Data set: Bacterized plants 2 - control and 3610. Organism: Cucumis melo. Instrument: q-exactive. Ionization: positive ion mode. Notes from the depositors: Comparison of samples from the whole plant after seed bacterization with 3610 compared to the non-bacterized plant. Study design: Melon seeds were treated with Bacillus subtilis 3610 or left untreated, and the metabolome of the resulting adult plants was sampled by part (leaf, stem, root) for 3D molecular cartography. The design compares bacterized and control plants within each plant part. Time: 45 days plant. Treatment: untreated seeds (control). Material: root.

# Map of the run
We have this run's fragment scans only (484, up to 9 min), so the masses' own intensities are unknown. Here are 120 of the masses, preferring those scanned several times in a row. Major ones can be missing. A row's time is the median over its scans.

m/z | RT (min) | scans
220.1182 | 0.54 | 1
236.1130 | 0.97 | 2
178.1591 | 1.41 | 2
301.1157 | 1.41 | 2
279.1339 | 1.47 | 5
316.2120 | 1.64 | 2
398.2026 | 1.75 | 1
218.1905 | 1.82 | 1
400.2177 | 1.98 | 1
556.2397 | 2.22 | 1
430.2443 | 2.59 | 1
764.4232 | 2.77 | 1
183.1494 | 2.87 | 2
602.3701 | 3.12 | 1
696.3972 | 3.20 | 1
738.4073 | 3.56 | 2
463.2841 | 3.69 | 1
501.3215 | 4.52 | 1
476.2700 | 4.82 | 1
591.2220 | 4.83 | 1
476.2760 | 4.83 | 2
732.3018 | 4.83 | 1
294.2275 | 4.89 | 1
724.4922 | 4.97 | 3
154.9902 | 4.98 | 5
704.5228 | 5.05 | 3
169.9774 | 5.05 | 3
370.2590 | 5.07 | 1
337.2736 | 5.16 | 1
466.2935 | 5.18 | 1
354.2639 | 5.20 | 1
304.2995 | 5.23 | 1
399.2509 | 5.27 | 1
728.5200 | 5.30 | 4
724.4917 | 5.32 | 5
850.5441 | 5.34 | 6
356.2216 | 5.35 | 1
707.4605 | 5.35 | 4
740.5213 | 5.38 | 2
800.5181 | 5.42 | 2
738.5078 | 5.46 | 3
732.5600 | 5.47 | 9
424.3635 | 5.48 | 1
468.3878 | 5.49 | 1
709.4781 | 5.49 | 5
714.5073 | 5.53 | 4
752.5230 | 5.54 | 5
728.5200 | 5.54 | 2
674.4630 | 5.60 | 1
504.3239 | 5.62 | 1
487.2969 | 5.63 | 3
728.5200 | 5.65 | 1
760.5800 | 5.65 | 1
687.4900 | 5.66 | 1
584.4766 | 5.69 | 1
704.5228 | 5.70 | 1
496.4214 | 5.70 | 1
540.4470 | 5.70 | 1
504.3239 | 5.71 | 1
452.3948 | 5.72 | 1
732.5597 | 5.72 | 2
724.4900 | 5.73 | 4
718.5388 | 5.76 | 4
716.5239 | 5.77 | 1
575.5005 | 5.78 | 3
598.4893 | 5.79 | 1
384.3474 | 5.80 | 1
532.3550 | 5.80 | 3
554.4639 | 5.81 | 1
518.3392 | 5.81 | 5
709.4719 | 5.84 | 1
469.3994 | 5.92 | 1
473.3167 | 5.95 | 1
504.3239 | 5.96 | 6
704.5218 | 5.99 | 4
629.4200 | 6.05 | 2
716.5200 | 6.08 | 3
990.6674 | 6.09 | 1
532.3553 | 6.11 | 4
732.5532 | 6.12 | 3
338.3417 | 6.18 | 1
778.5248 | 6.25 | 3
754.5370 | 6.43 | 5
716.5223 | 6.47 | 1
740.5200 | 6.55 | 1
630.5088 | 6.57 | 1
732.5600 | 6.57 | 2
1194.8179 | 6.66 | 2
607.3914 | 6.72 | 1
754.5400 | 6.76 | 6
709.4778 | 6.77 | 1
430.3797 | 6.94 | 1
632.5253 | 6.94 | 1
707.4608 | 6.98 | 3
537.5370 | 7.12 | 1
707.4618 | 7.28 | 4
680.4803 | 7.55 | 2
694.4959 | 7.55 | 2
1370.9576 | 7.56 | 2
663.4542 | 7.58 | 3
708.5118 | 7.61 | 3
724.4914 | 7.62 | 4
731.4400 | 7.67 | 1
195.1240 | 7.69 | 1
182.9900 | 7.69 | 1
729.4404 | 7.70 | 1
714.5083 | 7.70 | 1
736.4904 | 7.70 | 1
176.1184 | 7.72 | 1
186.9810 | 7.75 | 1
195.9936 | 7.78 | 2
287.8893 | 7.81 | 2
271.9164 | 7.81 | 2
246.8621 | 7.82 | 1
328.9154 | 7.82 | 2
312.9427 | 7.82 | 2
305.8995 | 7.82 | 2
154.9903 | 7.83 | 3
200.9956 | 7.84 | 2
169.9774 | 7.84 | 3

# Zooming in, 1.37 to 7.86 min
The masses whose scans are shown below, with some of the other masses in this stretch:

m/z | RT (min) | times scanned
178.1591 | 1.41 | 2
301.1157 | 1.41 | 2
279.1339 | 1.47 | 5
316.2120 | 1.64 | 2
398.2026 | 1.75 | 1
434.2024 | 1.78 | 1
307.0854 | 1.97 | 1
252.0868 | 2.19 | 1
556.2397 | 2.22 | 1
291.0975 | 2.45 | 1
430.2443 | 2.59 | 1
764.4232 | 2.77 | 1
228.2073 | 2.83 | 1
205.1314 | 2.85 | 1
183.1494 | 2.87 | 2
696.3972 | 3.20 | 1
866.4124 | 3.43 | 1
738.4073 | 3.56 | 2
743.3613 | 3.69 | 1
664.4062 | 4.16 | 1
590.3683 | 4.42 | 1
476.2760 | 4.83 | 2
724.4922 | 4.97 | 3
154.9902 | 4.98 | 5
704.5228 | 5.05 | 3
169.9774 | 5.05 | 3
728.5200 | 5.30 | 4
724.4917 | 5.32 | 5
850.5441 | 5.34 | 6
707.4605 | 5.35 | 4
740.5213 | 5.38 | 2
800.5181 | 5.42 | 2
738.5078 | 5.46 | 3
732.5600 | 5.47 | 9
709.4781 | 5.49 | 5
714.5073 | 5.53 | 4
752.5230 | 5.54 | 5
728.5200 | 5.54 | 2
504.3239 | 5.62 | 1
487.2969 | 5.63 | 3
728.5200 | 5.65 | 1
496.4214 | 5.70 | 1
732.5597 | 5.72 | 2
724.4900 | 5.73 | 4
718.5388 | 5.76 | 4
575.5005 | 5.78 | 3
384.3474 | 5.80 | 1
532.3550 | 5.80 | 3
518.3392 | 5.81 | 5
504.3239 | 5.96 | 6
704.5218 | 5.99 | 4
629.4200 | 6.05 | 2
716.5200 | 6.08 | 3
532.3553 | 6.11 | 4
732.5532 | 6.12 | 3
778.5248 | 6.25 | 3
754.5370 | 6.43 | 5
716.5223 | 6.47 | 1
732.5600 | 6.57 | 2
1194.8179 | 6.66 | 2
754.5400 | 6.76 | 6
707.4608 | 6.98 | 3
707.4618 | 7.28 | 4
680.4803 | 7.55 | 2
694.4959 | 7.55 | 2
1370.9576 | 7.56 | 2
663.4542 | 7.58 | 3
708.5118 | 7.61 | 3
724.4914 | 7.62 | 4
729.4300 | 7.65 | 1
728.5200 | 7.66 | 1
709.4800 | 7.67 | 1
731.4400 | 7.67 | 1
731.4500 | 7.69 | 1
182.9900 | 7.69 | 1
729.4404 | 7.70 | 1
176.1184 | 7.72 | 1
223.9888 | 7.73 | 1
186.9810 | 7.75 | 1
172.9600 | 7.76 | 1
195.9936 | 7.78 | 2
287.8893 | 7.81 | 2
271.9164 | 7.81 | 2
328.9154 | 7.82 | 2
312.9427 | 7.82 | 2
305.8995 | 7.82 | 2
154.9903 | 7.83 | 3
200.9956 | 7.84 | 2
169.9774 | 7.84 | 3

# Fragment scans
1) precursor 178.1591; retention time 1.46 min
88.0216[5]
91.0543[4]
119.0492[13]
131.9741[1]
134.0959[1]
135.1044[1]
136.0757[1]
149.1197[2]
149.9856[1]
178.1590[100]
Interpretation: Tentative composition C12H20N+. This spectrum alone may not be enough to confirm it.

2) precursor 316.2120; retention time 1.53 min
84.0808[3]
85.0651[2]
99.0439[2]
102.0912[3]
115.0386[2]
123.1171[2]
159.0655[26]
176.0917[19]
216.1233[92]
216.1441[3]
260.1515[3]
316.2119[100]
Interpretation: [M+H]+ of C16H29NO5; best candidate, uncertain: COC(=O)CCC(=O)OCCN1C(C)(C)CC(O)CC1(C)C.
Fragment ions:
  m/z 316.2119 C16H30NO5+ (precursor)
  m/z 216.1233 C10H18NO4+
  m/z 176.0917 C7H14NO4+
  m/z 159.0655 C7H11O4+
Possible structures for C16H29NO5 [M+H]+ (probability):
  COC(=O)CCC(=O)OCCN1C(C)(C)CC(O)CC1(C)C (0.66)
  C=C(CC(=O)OC)OOCCN1C(C)(C)CC(O)CC1(C)C (0.06)
  COC(=O)CCC(=O)OCCN1C(C)(C)CCC(O)C1(C)C (0.03)
  other (0.25)

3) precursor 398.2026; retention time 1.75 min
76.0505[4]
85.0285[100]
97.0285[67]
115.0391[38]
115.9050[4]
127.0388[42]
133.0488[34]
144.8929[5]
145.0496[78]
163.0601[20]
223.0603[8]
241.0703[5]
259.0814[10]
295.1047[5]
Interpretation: [M+NH4]+ of C16H28O10; a weak lead is C=C(C)CCOC1OC(COC2OCC(O)C(O)C2O)C(O)C(O)C1O or something close to it. Class: Fatty Acyls.
Fragment ions:
  m/z 163.0601 C6H11O5+
  m/z 145.0496 C6H9O4+
  m/z 133.0488 C5H9O4+
  m/z 127.0388 C6H7O3+
  m/z 115.0391 C5H7O3+
  m/z 97.0285 C5H5O2+
  m/z 85.0285 C4H5O2+
Possible structures for C16H28O10 [M+NH4]+ (probability):
  C=C(C)CCOC1OC(COC2OCC(O)C(O)C2O)C(O)C(O)C1O (0.08)
  C=C(C)CCOC1OC(COC2OC(CO)C(O)C2O)C(O)C(O)C1O (0.05)
  CCC=CCOC1OC(COC2OCC(O)C(O)C2O)C(O)C(O)C1O (0.05)
  other (0.82)

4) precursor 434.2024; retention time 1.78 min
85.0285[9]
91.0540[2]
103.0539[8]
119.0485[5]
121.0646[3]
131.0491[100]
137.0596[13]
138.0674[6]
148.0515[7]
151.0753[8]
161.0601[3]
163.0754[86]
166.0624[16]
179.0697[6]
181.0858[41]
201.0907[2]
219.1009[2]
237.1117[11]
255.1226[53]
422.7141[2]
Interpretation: [M+NH4]+ of C19H28O10; a weak lead is COc1cc(C=CCO)ccc1OC(CO)COC1OC(CO)C(O)C(O)C1O or something close to it.
Fragment ions:
  m/z 255.1226 C13H19O5+
  m/z 237.1117 C13H17O4+
  m/z 181.0858 C10H13O3+
  m/z 179.0697 C10H11O3+
  m/z 166.0624 C9H10O3+•
  m/z 163.0754 C10H11O2+
  m/z 151.0753 C9H11O2+
  m/z 137.0596 C8H9O2+
  m/z 131.0491 C9H7O+
  m/z 119.0485 C8H7O+
  m/z 103.0539 C8H7+
  m/z 85.0285 C4H5O2+
Possible structures for C19H28O10 [M+NH4]+ (probability):
  COc1cc(C=CCO)ccc1OC(CO)COC1OC(CO)C(O)C(O)C1O (0.28)
  COc1cc(C=CCOC(CO)COC2OC(CO)C(O)C(O)C2O)ccc1O (0.13)
  other (0.59)

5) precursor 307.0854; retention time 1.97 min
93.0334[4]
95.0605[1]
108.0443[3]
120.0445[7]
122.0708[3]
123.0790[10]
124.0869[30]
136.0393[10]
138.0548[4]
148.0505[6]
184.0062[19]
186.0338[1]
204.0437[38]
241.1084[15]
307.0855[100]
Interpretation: Likely Cc1cc(C)nc(NS(=O)(=O)c2ccc(NC=O)cc2)n1 (C13H14N4O3S, [M+H]+). Class: Benzene and substituted derivatives.
Fragment ions:
  m/z 307.0855 C13H15N4O3S+ (precursor)
  m/z 241.1084 C13H13N4O+ loss of H2O2S
  m/z 204.0437 C6H10N3O3S+
  m/z 184.0062 C7H6NO3S+ from *S(=O)(=O)c1ccc(NC=O)cc1
  m/z 148.0505 C7H6N3O+
  m/z 138.0548 C7H8NO2+
  m/z 136.0393 C7H6NO2+
  m/z 124.0869 C6H10N3+ from *Nc1nc(C)cc(C)n1
  m/z 123.0790 C6H9N3+•
  m/z 122.0708 C6H8N3+ from *Nc1nc(C)cc(C)n1
  m/z 120.0445 C7H6NO+ from *c1ccc(NC=O)cc1
  m/z 108.0443 C6H6NO+
  m/z 93.0334 C6H5O+
Possible structures for C13H14N4O3S [M+H]+ (probability):
  Cc1cc(C)nc(NS(=O)(=O)c2ccc(NC=O)cc2)n1 (0.73)
  other (0.27)

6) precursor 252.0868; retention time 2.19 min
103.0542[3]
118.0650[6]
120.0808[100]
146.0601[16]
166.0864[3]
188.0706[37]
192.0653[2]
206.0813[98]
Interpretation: Likely n-carboxyacetyl-d-phenylalanine, O=C(O)CC(=O)NC(Cc1ccccc1)C(=O)O (C12H13NO5, [M+H]+). Class: Carboxylic acids and derivatives.
Fragment ions:
  m/z 206.0813 C11H12NO3+ loss of CH2O2
  m/z 188.0706 C11H10NO2+ loss of CH2O2 + H2O
  m/z 146.0601 C9H8NO+
  m/z 120.0808 C8H10N+ phenylalanine immonium
  m/z 118.0650 C8H8N+
Possible structures for C12H13NO5 [M+H]+ (probability):
  n-carboxyacetyl-d-phenylalanine, O=C(O)CC(=O)NC(Cc1ccccc1)C(=O)O (0.75)
  other (0.25)

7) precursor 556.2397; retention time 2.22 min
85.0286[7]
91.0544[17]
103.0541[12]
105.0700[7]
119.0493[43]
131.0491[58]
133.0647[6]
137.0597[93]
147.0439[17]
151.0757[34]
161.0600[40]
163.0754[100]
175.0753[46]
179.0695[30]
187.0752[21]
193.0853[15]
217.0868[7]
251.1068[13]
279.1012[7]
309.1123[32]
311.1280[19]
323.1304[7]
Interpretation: [M+NH4]+ of C26H34O12; a weak lead is COc1cc(C(OC2OC(CO)C(O)C(O)C2O)C(CO)Oc2ccc(C=CCO)cc2OC)ccc1O or something close to it.
Fragment ions:
  m/z 279.1012 C18H15O3+
  m/z 251.1068 C17H15O2+
  m/z 217.0868 C13H13O3+
  m/z 193.0853 C11H13O3+
  m/z 187.0752 C12H11O2+
  m/z 179.0695 C10H11O3+
  m/z 175.0753 C11H11O2+
  m/z 163.0754 C10H11O2+
  m/z 161.0600 C10H9O2+
  m/z 151.0757 C9H11O2+
  m/z 147.0439 C9H7O2+
  m/z 137.0597 C8H9O2+
  m/z 133.0647 C9H9O+
  m/z 131.0491 C9H7O+
  m/z 119.0493 C8H7O+
  m/z 105.0700 C8H9+
  m/z 103.0541 C8H7+
  m/z 91.0544 C7H7+
  m/z 85.0286 C4H5O2+

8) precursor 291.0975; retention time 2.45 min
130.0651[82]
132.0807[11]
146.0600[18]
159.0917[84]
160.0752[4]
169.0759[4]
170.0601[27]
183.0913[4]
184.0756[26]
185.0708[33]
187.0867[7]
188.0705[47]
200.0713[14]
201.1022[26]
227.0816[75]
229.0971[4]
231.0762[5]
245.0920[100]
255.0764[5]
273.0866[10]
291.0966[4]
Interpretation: [M+H]+ of C14H14N2O5; best candidate, uncertain: Malonyltryptophan, O=C(O)CC(=O)NC(Cc1c[nH]c2ccccc12)C(=O)O. Class: Carboxylic acids and derivatives.
Fragment ions:
  m/z 291.0966 C14H15N2O5+ (precursor)
  m/z 273.0866 C14H13N2O4+ loss of H2O
  m/z 255.0764 C14H11N2O3+ loss of 2 H2O
  m/z 245.0920 C13H13N2O3+ loss of CH2O2
  m/z 231.0762 C12H11N2O3+ loss of C2H4O2
  m/z 227.0816 C13H11N2O2+ loss of CH2O2 + H2O
  m/z 201.1022 C12H13N2O+ loss of C2H2O4
  m/z 200.0713 C12H10NO2+ loss of C2H5NO3
  m/z 188.0705 C11H10NO2+
  m/z 187.0867 C11H11N2O+
  m/z 185.0708 C11H9N2O+
  m/z 184.0756 C12H10NO+
  m/z 183.0913 C12H11N2+
  m/z 170.0601 C11H8NO+
  m/z 160.0752 C10H10NO+
  m/z 159.0917 C10H11N2+
  m/z 146.0600 C9H8NO+
  m/z 132.0807 C9H10N+
  m/z 130.0651 C9H8N+
Possible structures for C14H14N2O5 [M+H]+ (probability):
  Malonyltryptophan, O=C(O)CC(=O)NC(Cc1c[nH]c2ccccc12)C(=O)O (0.68)
  other (0.32)

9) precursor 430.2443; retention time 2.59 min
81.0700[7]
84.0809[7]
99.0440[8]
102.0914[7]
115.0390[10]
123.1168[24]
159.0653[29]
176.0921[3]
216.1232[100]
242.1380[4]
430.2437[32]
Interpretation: Likely COC(=O)CCC(=O)OCCN1C(C)(C)CC(OC(=O)CCC(=O)OC)CC1(C)C (C21H35NO8, [M+H]+). Class: Carboxylic acids and derivatives.
Fragment ions:
  m/z 430.2437 C21H36NO8+ (precursor)
  m/z 216.1232 C10H18NO4+
  m/z 159.0653 C7H11O4+ from *CCOC(=O)CCC(=O)OC
  m/z 123.1168 C9H15+
  m/z 115.0390 C5H7O3+ from *C(=O)CCC(=O)OC
  m/z 102.0914 C5H12NO+
  m/z 99.0440 C5H7O2+
  m/z 84.0809 C5H10N+ tetrahydropyridinium (piperidine type)
  m/z 81.0700 C6H9+
Possible structures for C21H35NO8 [M+H]+ (probability):
  COC(=O)CCC(=O)OCCN1C(C)(C)CC(OC(=O)CCC(=O)OC)CC1(C)C (0.78)
  other (0.22)

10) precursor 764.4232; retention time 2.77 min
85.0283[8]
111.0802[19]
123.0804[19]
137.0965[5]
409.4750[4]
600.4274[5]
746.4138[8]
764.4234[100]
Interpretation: Tentative composition C40H62NO13+. This scan alone may not settle the call.
Fragment ions:
  m/z 764.4234 C40H62NO13+ (precursor)
  m/z 746.4138 C40H60NO12+ loss of H2O
  m/z 600.4274 C36H58NO6+
  m/z 137.0965 C9H13O+
  m/z 123.0804 C8H11O+
  m/z 111.0802 C7H11O+
  m/z 85.0283 C4H5O2+

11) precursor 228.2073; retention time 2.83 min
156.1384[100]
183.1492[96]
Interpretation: Tentative composition C12H26N3O+. This scan alone may not settle the call.
Fragment ions:
  m/z 183.1492 C10H19N2O+ loss of C2H7N
  m/z 156.1384 C9H18NO+ loss of C3H8N2

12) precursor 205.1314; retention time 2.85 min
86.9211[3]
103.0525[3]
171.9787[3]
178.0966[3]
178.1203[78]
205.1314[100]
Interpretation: Likely formula C10H18N2O ([M+Na]+, ion C10H18N2NaO+).
Fragment ions:
  m/z 205.1314 C10H18N2NaO+ (precursor)
  m/z 178.1203 C9H17NNaO+ loss of HCN

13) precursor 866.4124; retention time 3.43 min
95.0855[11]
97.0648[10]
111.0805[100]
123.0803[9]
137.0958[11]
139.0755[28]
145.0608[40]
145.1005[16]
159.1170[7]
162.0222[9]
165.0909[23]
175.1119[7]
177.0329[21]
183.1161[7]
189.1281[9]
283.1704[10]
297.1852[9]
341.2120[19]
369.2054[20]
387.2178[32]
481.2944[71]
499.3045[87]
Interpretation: Tentative composition C42H64N3O14S+.
Fragment ions:
  m/z 283.1704 C19H23O2+
  m/z 189.1281 C13H17O+
  m/z 183.1161 C14H15+
  m/z 175.1119 C12H15O+
  m/z 165.0909 C10H13O2+
  m/z 162.0222 C5H8NO3S+
  m/z 159.1170 C12H15+
  m/z 145.1005 C11H13+
  m/z 145.0608 C5H9N2O3+
  m/z 139.0755 C8H11O2+
  m/z 137.0958 C9H13O+
  m/z 123.0803 C8H11O+
  m/z 111.0805 C7H11O+
  m/z 97.0648 C6H9O+
  m/z 95.0855 C7H11+
Possible structures for C42H63N3O14S [M+H]+ (probability):
  CC(=O)OC(C)(C)C(CC(=O)C(C)(O)C1C(O)CC2(C)C3CC=C4C(CC(O)C(=O)C4(C)C)C3(C)C(=O)CC12C)SCC(NC(=O)CCC(N)C(=O)O)C(=O)NCC(=O)O (in silico) (0.15)
  other (0.85)

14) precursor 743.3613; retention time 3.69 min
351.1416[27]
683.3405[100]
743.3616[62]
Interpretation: [M+Na]+ of C38H56O13; probably Cucurbitacin B 2-O-beta-D-glucoside, CC(=O)OC(C)(C)C=CC(=O)C(C)(O)C1C(O)CC2(C)C3CC=C4C(CC(OC5OC(CO)C(O)C(O)C5O)C(=O)C4(C)C)C3(C)C(=O)CC12C or a near isomer. Class: Steroids and steroid derivatives.
Fragment ions:
  m/z 743.3616 C38H56NaO13+ (precursor)
  m/z 683.3405 C36H52NaO11+ loss of C2H4O2
  m/z 351.1416 C16H24NaO7+
Possible structures for C38H56O13 [M+Na]+ (probability):
  Cucurbitacin B 2-O-beta-D-glucoside, CC(=O)OC(C)(C)C=CC(=O)C(C)(O)C1C(O)CC2(C)C3CC=C4C(CC(OC5OC(CO)C(O)C(O)C5O)C(=O)C4(C)C)C3(C)C(=O)CC12C (0.49)
  CC(=O)OC(C)(C)C=CC(=O)C(C)(O)C1C(OC2OC(CO)C(O)C(O)C2O)CC2(C)C3CC=C4C(CC(O)C(=O)C4(C)C)C3(C)C(=O)CC12C (0.05)
  CC(=O)OC(C)(C)C=CC(=O)C(C)(O)C1C(O)CC2(C)C3CC=C4C(CC5OC6OC(CO)C(O)C(O)C6OC5(O)C4(C)C)C3(C)C(=O)CC12C (0.05)
  other (0.41)

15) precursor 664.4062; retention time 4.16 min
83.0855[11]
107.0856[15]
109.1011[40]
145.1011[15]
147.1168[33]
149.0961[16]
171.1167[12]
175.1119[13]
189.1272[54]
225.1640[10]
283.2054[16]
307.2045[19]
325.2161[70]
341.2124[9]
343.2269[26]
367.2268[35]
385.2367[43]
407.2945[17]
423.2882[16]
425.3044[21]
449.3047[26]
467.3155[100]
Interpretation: Likely formula C36H54O10 ([M+NH4]+, ion C36H58NO10+). Class: Steroids and steroid derivatives.
Fragment ions:
  m/z 467.3155 C30H43O4+
  m/z 425.3044 C28H41O3+
  m/z 423.2882 C28H39O3+
  m/z 407.2945 C28H39O2+
  m/z 385.2367 C24H33O4+
  m/z 367.2268 C24H31O3+
  m/z 343.2269 C22H31O3+
  m/z 341.2124 C22H29O3+
  m/z 325.2161 C22H29O2+
  m/z 307.2045 C22H27O+
  m/z 283.2054 C20H27O+
  m/z 225.1640 C17H21+
  m/z 189.1272 C13H17O+
  m/z 175.1119 C12H15O+
  m/z 171.1167 C13H15+
  m/z 149.0961 C10H13O+
  m/z 147.1168 C11H15+
  m/z 145.1011 C11H13+
  m/z 109.1011 C8H13+
  m/z 107.0856 C8H11+
  m/z 83.0855 C6H11+
Possible structures for C36H54O10 [M+NH4]+ (probability):
  CC(C)=CC1CC(C)(O)C2C(CC3(C)C4CC=C5C(CC(OC6OC(CO)C(O)C(O)C6O)C(=O)C5(C)C)C4(C)C(=O)CC23C)O1 (in silico) (0.12)
  other (0.88)

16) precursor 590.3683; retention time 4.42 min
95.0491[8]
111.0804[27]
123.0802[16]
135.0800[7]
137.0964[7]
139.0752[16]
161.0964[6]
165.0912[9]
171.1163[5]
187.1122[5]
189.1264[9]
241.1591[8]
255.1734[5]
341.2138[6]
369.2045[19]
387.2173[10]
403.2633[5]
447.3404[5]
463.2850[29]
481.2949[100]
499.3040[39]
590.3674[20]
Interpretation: [M+NH4]+ of C33H48O8; best candidate, uncertain: CCC(=O)OC(C)(C)C=CC(=O)C(C)(O)C1C(O)CC2(C)C3CC=C4C(CC(O)C(=O)C4(C)C)C3(C)C(=O)CC12C. Class: Steroids and steroid derivatives.
Fragment ions:
  m/z 590.3674 C33H52NO8+ (precursor)
  m/z 499.3040 C30H43O6+ loss of C3H9NO2
  m/z 481.2949 C30H41O5+
  m/z 463.2850 C30H39O4+
  m/z 387.2173 C23H31O5+
  m/z 369.2045 C23H29O4+
  m/z 255.1734 C18H23O+
  m/z 241.1591 C17H21O+
  m/z 189.1264 C13H17O+
  m/z 187.1122 C13H15O+
  m/z 171.1163 C13H15+
  m/z 165.0912 C10H13O2+
  m/z 161.0964 C11H13O+
  m/z 139.0752 C8H11O2+
  m/z 137.0964 C9H13O+
  m/z 135.0800 C9H11O+
  m/z 123.0802 C8H11O+
  m/z 111.0804 C7H11O+
  m/z 95.0491 C6H7O+
Possible structures for C33H48O8 [M+NH4]+ (probability):
  CCC(=O)OC(C)(C)C=CC(=O)C(C)(O)C1C(O)CC2(C)C3CC=C4C(CC(O)C(=O)C4(C)C)C3(C)C(=O)CC12C (0.60)
  other (0.40)

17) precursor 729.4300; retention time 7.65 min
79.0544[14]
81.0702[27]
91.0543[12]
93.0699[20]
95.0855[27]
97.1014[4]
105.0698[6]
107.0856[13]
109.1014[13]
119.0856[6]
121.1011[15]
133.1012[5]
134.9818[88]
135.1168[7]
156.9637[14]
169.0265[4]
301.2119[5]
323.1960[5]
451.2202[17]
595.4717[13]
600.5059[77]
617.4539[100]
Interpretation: By mass alone: 135.1168 C10H15+, 121.1011 C9H13+, 119.0856 C9H11+, 109.1014 C8H13+, 107.0856 C8H11+, 105.0698 C8H9+, 95.0855 C7H11+, 93.0699 C7H9+, 91.0543 C7H7+, 81.0702 C6H9+, 79.0544 C6H7+.

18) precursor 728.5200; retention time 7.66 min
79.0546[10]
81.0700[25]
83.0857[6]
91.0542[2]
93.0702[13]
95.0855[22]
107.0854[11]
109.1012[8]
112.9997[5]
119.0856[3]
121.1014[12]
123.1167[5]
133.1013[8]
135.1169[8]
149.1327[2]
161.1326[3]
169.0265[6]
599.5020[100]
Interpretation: [M+NH4]+ of C40H71O8P; probably CCCCCC=CCC=CCCCCCCCC(=O)OCC(COP(=O)(O)OC)OC(=O)CCCCCCCC=CCC=CCCCCC or a near isomer. Class: Glycerophospholipids.
Fragment ions:
  m/z 599.5020 C39H67O4+
  m/z 169.0265 C4H10O5P+
  m/z 135.1169 C10H15+
  m/z 133.1013 C10H13+
  m/z 123.1167 C9H15+
  m/z 121.1014 C9H13+
  m/z 112.9997 CH6O4P+
  m/z 109.1012 C8H13+
  m/z 107.0854 C8H11+
  m/z 95.0855 C7H11+
  m/z 93.0702 C7H9+
  m/z 83.0857 C6H11+
  m/z 81.0700 C6H9+
  m/z 79.0546 C6H7+

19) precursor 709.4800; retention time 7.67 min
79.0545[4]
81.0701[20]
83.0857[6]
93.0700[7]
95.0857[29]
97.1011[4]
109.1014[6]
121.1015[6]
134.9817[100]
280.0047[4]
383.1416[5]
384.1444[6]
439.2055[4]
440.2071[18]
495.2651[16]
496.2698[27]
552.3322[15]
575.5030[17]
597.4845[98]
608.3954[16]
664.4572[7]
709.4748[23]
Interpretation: Likely formula C38H71O8P ([M+Na]+, ion C38H71NaO8P+). Class: Glycerophospholipids.
Fragment ions:
  m/z 709.4748 C38H71NaO8P+ (precursor)
  m/z 134.9817 CH5NaO4P+
  m/z 121.1015 C9H13+
  m/z 109.1014 C8H13+
  m/z 95.0857 C7H11+
  m/z 93.0700 C7H9+
  m/z 83.0857 C6H11+
  m/z 81.0701 C6H9+
  m/z 79.0545 C6H7+

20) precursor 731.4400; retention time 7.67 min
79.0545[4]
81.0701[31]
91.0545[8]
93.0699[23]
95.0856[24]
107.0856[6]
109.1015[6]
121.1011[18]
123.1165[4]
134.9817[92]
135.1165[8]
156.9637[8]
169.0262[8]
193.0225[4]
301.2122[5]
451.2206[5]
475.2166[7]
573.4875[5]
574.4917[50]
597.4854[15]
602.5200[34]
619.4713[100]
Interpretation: Tentative composition C43H65NaO6P+. Another ion of the same compound would help confirm this.

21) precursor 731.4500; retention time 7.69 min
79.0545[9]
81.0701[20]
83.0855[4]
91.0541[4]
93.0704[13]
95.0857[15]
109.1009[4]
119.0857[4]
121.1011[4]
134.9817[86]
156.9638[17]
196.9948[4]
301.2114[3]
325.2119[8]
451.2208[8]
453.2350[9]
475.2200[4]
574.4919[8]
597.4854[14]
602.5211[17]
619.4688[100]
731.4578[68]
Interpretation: By mass alone: 95.0857 C7H11+, 93.0704 C7H9+, 81.0701 C6H9+, 79.0545 C6H7+.

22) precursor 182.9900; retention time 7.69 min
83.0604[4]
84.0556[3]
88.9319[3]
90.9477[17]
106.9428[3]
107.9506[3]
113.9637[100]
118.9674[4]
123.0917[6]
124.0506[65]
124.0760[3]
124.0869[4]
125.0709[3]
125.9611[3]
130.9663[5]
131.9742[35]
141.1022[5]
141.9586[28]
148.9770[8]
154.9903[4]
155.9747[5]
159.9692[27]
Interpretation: Likely inorganic or metal-containing ion.

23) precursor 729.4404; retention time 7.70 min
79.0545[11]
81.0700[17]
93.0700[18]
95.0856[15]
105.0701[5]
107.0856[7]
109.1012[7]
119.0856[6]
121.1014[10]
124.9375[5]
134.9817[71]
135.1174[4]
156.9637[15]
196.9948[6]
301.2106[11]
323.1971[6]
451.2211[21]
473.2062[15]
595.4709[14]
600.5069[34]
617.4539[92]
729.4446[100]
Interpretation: By mass alone: 121.1014 C9H13+, 119.0856 C9H11+, 109.1012 C8H13+, 107.0856 C8H11+, 105.0701 C8H9+, 95.0856 C7H11+, 93.0700 C7H9+, 81.0700 C6H9+, 79.0545 C6H7+.

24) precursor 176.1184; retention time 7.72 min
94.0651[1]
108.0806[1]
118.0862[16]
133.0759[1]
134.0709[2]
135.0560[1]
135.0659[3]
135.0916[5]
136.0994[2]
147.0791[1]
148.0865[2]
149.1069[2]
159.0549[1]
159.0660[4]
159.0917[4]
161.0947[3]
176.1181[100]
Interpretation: The ion is C10H14N3+.

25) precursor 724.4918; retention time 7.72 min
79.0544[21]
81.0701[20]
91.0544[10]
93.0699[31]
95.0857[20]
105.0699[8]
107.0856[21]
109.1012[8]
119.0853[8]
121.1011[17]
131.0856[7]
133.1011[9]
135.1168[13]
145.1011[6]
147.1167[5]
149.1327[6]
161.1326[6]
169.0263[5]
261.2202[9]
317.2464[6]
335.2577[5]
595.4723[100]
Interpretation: Tentative composition C40H71NO8P+.
Fragment ions:
  m/z 335.2577 C21H35O3+
  m/z 317.2464 C21H33O2+
  m/z 261.2202 C18H29O+
  m/z 169.0263 C4H10O5P+
  m/z 161.1326 C12H17+
  m/z 149.1327 C11H17+
  m/z 147.1167 C11H15+
  m/z 145.1011 C11H13+
  m/z 135.1168 C10H15+
  m/z 133.1011 C10H13+
  m/z 131.0856 C10H11+
  m/z 121.1011 C9H13+
  m/z 119.0853 C9H11+
  m/z 109.1012 C8H13+
  m/z 107.0856 C8H11+
  m/z 105.0699 C8H9+
  m/z 95.0857 C7H11+
  m/z 93.0699 C7H9+
  m/z 91.0544 C7H7+
  m/z 81.0701 C6H9+
  m/z 79.0544 C6H7+

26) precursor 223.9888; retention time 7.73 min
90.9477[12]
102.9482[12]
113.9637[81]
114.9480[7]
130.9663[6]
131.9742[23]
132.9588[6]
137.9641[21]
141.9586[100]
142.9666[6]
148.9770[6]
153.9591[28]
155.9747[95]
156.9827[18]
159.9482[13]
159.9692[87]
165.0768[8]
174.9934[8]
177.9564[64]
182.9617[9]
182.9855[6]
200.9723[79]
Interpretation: Likely inorganic or metal-containing ion.

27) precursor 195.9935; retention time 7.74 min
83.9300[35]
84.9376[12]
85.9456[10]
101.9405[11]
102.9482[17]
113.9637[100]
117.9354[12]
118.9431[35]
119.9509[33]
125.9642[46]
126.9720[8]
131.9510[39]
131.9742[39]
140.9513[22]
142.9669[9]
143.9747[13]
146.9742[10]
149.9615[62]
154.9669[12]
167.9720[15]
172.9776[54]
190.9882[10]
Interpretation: Likely inorganic or metal-containing ion.

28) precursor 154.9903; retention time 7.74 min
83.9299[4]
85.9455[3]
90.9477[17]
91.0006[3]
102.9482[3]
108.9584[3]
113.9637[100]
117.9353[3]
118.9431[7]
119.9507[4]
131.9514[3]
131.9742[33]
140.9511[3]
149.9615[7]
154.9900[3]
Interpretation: Likely inorganic or metal-containing ion.

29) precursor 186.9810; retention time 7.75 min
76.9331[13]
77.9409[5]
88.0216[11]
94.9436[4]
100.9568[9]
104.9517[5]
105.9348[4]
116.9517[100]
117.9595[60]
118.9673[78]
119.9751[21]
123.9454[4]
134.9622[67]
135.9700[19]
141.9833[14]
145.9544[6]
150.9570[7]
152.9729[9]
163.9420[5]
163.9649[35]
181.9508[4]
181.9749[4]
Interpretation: Likely inorganic or metal-containing ion.

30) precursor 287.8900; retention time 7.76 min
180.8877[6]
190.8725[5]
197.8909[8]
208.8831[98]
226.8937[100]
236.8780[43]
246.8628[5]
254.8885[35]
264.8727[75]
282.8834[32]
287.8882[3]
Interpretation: Likely inorganic or metal-containing ion.

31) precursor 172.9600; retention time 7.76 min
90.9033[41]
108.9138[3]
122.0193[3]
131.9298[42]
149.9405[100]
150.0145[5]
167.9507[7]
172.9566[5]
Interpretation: Likely inorganic or metal-containing ion.

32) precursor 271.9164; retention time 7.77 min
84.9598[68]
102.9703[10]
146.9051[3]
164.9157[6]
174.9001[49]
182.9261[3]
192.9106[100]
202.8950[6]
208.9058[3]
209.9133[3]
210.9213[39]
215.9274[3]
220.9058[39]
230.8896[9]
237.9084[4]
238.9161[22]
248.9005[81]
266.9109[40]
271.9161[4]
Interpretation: Likely inorganic or metal-containing ion.

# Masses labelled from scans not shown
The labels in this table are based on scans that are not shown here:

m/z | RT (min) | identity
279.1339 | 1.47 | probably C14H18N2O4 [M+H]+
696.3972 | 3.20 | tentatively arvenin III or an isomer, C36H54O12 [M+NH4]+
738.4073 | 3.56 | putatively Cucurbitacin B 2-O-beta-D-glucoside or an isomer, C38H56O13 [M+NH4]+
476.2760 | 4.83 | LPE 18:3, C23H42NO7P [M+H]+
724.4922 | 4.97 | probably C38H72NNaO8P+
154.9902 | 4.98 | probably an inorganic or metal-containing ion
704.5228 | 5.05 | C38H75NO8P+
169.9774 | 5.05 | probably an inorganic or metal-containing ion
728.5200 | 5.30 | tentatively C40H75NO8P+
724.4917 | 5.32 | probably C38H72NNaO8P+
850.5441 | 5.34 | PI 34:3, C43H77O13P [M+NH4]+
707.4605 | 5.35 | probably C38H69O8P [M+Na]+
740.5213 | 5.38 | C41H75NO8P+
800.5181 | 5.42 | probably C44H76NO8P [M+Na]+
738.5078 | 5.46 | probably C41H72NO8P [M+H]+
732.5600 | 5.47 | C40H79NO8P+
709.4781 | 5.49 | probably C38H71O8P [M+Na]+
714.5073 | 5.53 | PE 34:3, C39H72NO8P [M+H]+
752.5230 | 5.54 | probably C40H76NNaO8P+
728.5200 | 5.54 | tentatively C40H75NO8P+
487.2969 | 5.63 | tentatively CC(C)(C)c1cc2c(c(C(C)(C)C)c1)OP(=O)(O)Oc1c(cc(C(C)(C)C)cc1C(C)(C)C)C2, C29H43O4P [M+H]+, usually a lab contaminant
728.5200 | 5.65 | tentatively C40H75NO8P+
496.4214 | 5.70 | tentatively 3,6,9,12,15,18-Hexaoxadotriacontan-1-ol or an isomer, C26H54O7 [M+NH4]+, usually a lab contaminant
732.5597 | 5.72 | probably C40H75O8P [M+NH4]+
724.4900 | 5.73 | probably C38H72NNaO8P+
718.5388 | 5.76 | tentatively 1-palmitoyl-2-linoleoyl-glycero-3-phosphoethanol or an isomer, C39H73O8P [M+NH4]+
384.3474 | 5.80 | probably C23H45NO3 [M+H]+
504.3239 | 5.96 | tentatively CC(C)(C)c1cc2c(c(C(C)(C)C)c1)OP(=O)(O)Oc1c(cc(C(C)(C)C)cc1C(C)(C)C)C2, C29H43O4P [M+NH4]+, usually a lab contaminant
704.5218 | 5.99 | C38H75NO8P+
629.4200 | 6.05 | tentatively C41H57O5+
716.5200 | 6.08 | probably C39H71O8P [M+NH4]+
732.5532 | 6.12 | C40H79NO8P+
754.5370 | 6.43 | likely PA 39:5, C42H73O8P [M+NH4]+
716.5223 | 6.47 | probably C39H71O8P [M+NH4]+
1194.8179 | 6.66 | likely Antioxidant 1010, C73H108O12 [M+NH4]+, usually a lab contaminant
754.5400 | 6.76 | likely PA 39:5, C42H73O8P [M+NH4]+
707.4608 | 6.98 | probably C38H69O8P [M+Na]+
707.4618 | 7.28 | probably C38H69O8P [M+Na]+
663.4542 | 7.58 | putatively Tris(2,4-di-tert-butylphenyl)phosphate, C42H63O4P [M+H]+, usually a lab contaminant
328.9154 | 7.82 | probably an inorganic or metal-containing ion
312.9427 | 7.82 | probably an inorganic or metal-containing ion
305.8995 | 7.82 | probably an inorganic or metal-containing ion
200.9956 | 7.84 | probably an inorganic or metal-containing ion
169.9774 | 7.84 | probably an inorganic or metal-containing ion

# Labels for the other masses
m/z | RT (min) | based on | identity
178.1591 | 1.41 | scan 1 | tentatively C12H20N+
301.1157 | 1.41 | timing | probably [M+Na]+ of the molecule that gives 279.1339 (C14H18N2O4)
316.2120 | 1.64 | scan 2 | tentatively COC(=O)CCC(=O)OCCN1C(C)(C)CC(O)CC1(C)C, C16H29NO5 [M+H]+, usually a lab contaminant
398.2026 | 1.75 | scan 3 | tentatively C=C(C)CCOC1OC(COC2OCC(O)C(O)C2O)C(O)C(O)C1O or an isomer, C16H28O10 [M+NH4]+
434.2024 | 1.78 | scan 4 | tentatively COc1cc(C=CCO)ccc1OC(CO)COC1OC(CO)C(O)C(O)C1O or an isomer, C19H28O10 [M+NH4]+
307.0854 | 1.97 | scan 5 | likely Cc1cc(C)nc(NS(=O)(=O)c2ccc(NC=O)cc2)n1, C13H14N4O3S [M+H]+
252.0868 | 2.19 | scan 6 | likely n-carboxyacetyl-d-phenylalanine, C12H13NO5 [M+H]+
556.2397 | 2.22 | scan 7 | tentatively COc1cc(C(OC2OC(CO)C(O)C(O)C2O)C(CO)Oc2ccc(C=CCO)cc2OC)ccc1O or an isomer, C26H34O12 [M+NH4]+
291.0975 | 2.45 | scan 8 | tentatively Malonyltryptophan, C14H14N2O5 [M+H]+
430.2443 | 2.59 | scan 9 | likely COC(=O)CCC(=O)OCCN1C(C)(C)CC(OC(=O)CCC(=O)OC)CC1(C)C, C21H35NO8 [M+H]+, usually a lab contaminant
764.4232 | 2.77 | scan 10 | tentatively C40H62NO13+
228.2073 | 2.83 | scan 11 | tentatively C12H26N3O+
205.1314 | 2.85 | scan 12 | probably C10H18N2O [M+Na]+
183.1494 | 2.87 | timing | probably [M+H]+ of the molecule that gives 205.1314 (C10H18N2O)
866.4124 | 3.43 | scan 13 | tentatively C42H64N3O14S+
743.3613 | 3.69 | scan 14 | likely Cucurbitacin B 2-O-beta-D-glucoside or an isomer, C38H56O13 [M+Na]+
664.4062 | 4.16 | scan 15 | probably C36H54O10 [M+NH4]+
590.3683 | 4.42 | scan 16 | tentatively CCC(=O)OC(C)(C)C=CC(=O)C(C)(O)C1C(O)CC2(C)C3CC=C4C(CC(O)C(=O)C4(C)C)C3(C)C(=O)CC12C, C33H48O8 [M+NH4]+
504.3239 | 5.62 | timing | probably [M+NH4]+ of the molecule that gives 487.2969 (C29H43O4P), usually a lab contaminant
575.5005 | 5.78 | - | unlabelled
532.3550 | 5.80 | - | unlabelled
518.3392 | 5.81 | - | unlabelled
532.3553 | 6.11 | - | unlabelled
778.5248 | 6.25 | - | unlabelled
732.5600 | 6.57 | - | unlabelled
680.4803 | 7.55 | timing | probably [M+NH4]+ of the molecule that gives 663.4542 (putatively Tris(2,4-di-tert-butylphenyl)phosphate), usually a lab contaminant
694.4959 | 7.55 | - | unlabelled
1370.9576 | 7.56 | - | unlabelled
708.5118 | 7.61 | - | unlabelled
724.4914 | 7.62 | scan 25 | tentatively C40H71NO8P+
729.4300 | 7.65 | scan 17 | unlabelled
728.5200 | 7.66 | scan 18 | likely CCCCCC=CCC=CCCCCCCCC(=O)OCC(COP(=O)(O)OC)OC(=O)CCCCCCCC=CCC=CCCCCC or an isomer, C40H71O8P [M+NH4]+
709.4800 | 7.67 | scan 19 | probably C38H71O8P [M+Na]+
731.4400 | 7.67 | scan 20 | tentatively C43H65NaO6P+
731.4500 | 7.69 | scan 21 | unlabelled
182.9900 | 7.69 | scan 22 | probably an inorganic or metal-containing ion
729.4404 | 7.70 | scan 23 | unlabelled
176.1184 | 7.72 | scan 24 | probably C10H14N3+
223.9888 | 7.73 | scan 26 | probably an inorganic or metal-containing ion
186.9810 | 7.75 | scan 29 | probably an inorganic or metal-containing ion
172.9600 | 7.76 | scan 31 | probably an inorganic or metal-containing ion
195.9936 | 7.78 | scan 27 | probably an inorganic or metal-containing ion
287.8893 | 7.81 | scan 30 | probably an inorganic or metal-containing ion
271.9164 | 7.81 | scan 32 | probably an inorganic or metal-containing ion
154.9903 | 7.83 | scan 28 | probably an inorganic or metal-containing ion

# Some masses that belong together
- At 1.47 min, 2 masses probably come from one molecule, C14H18N2O4: 279.1339 [M+H]+ and 301.1157 [M+Na]+.
- At 2.85 min, 2 masses probably come from one molecule, C10H18N2O: 205.1314 [M+Na]+ and 183.1494 [M+H]+.
- At 5.63 min, 2 masses probably come from one molecule, tentatively CC(C)(C)c1cc2c(c(C(C)(C)C)c1)OP(=O)(O)Oc1c(cc(C(C)(C)C)cc1C(C)(C)C)C2 (C29H43O4P), usually a lab contaminant: 487.2969 [M+H]+ and 504.3239 [M+NH4]+.
- At 7.58 min, 2 masses probably come from one molecule, putatively Tris(2,4-di-tert-butylphenyl)phosphate (C42H63O4P), usually a lab contaminant: 663.4542 [M+H]+ and 680.4803 [M+NH4]+.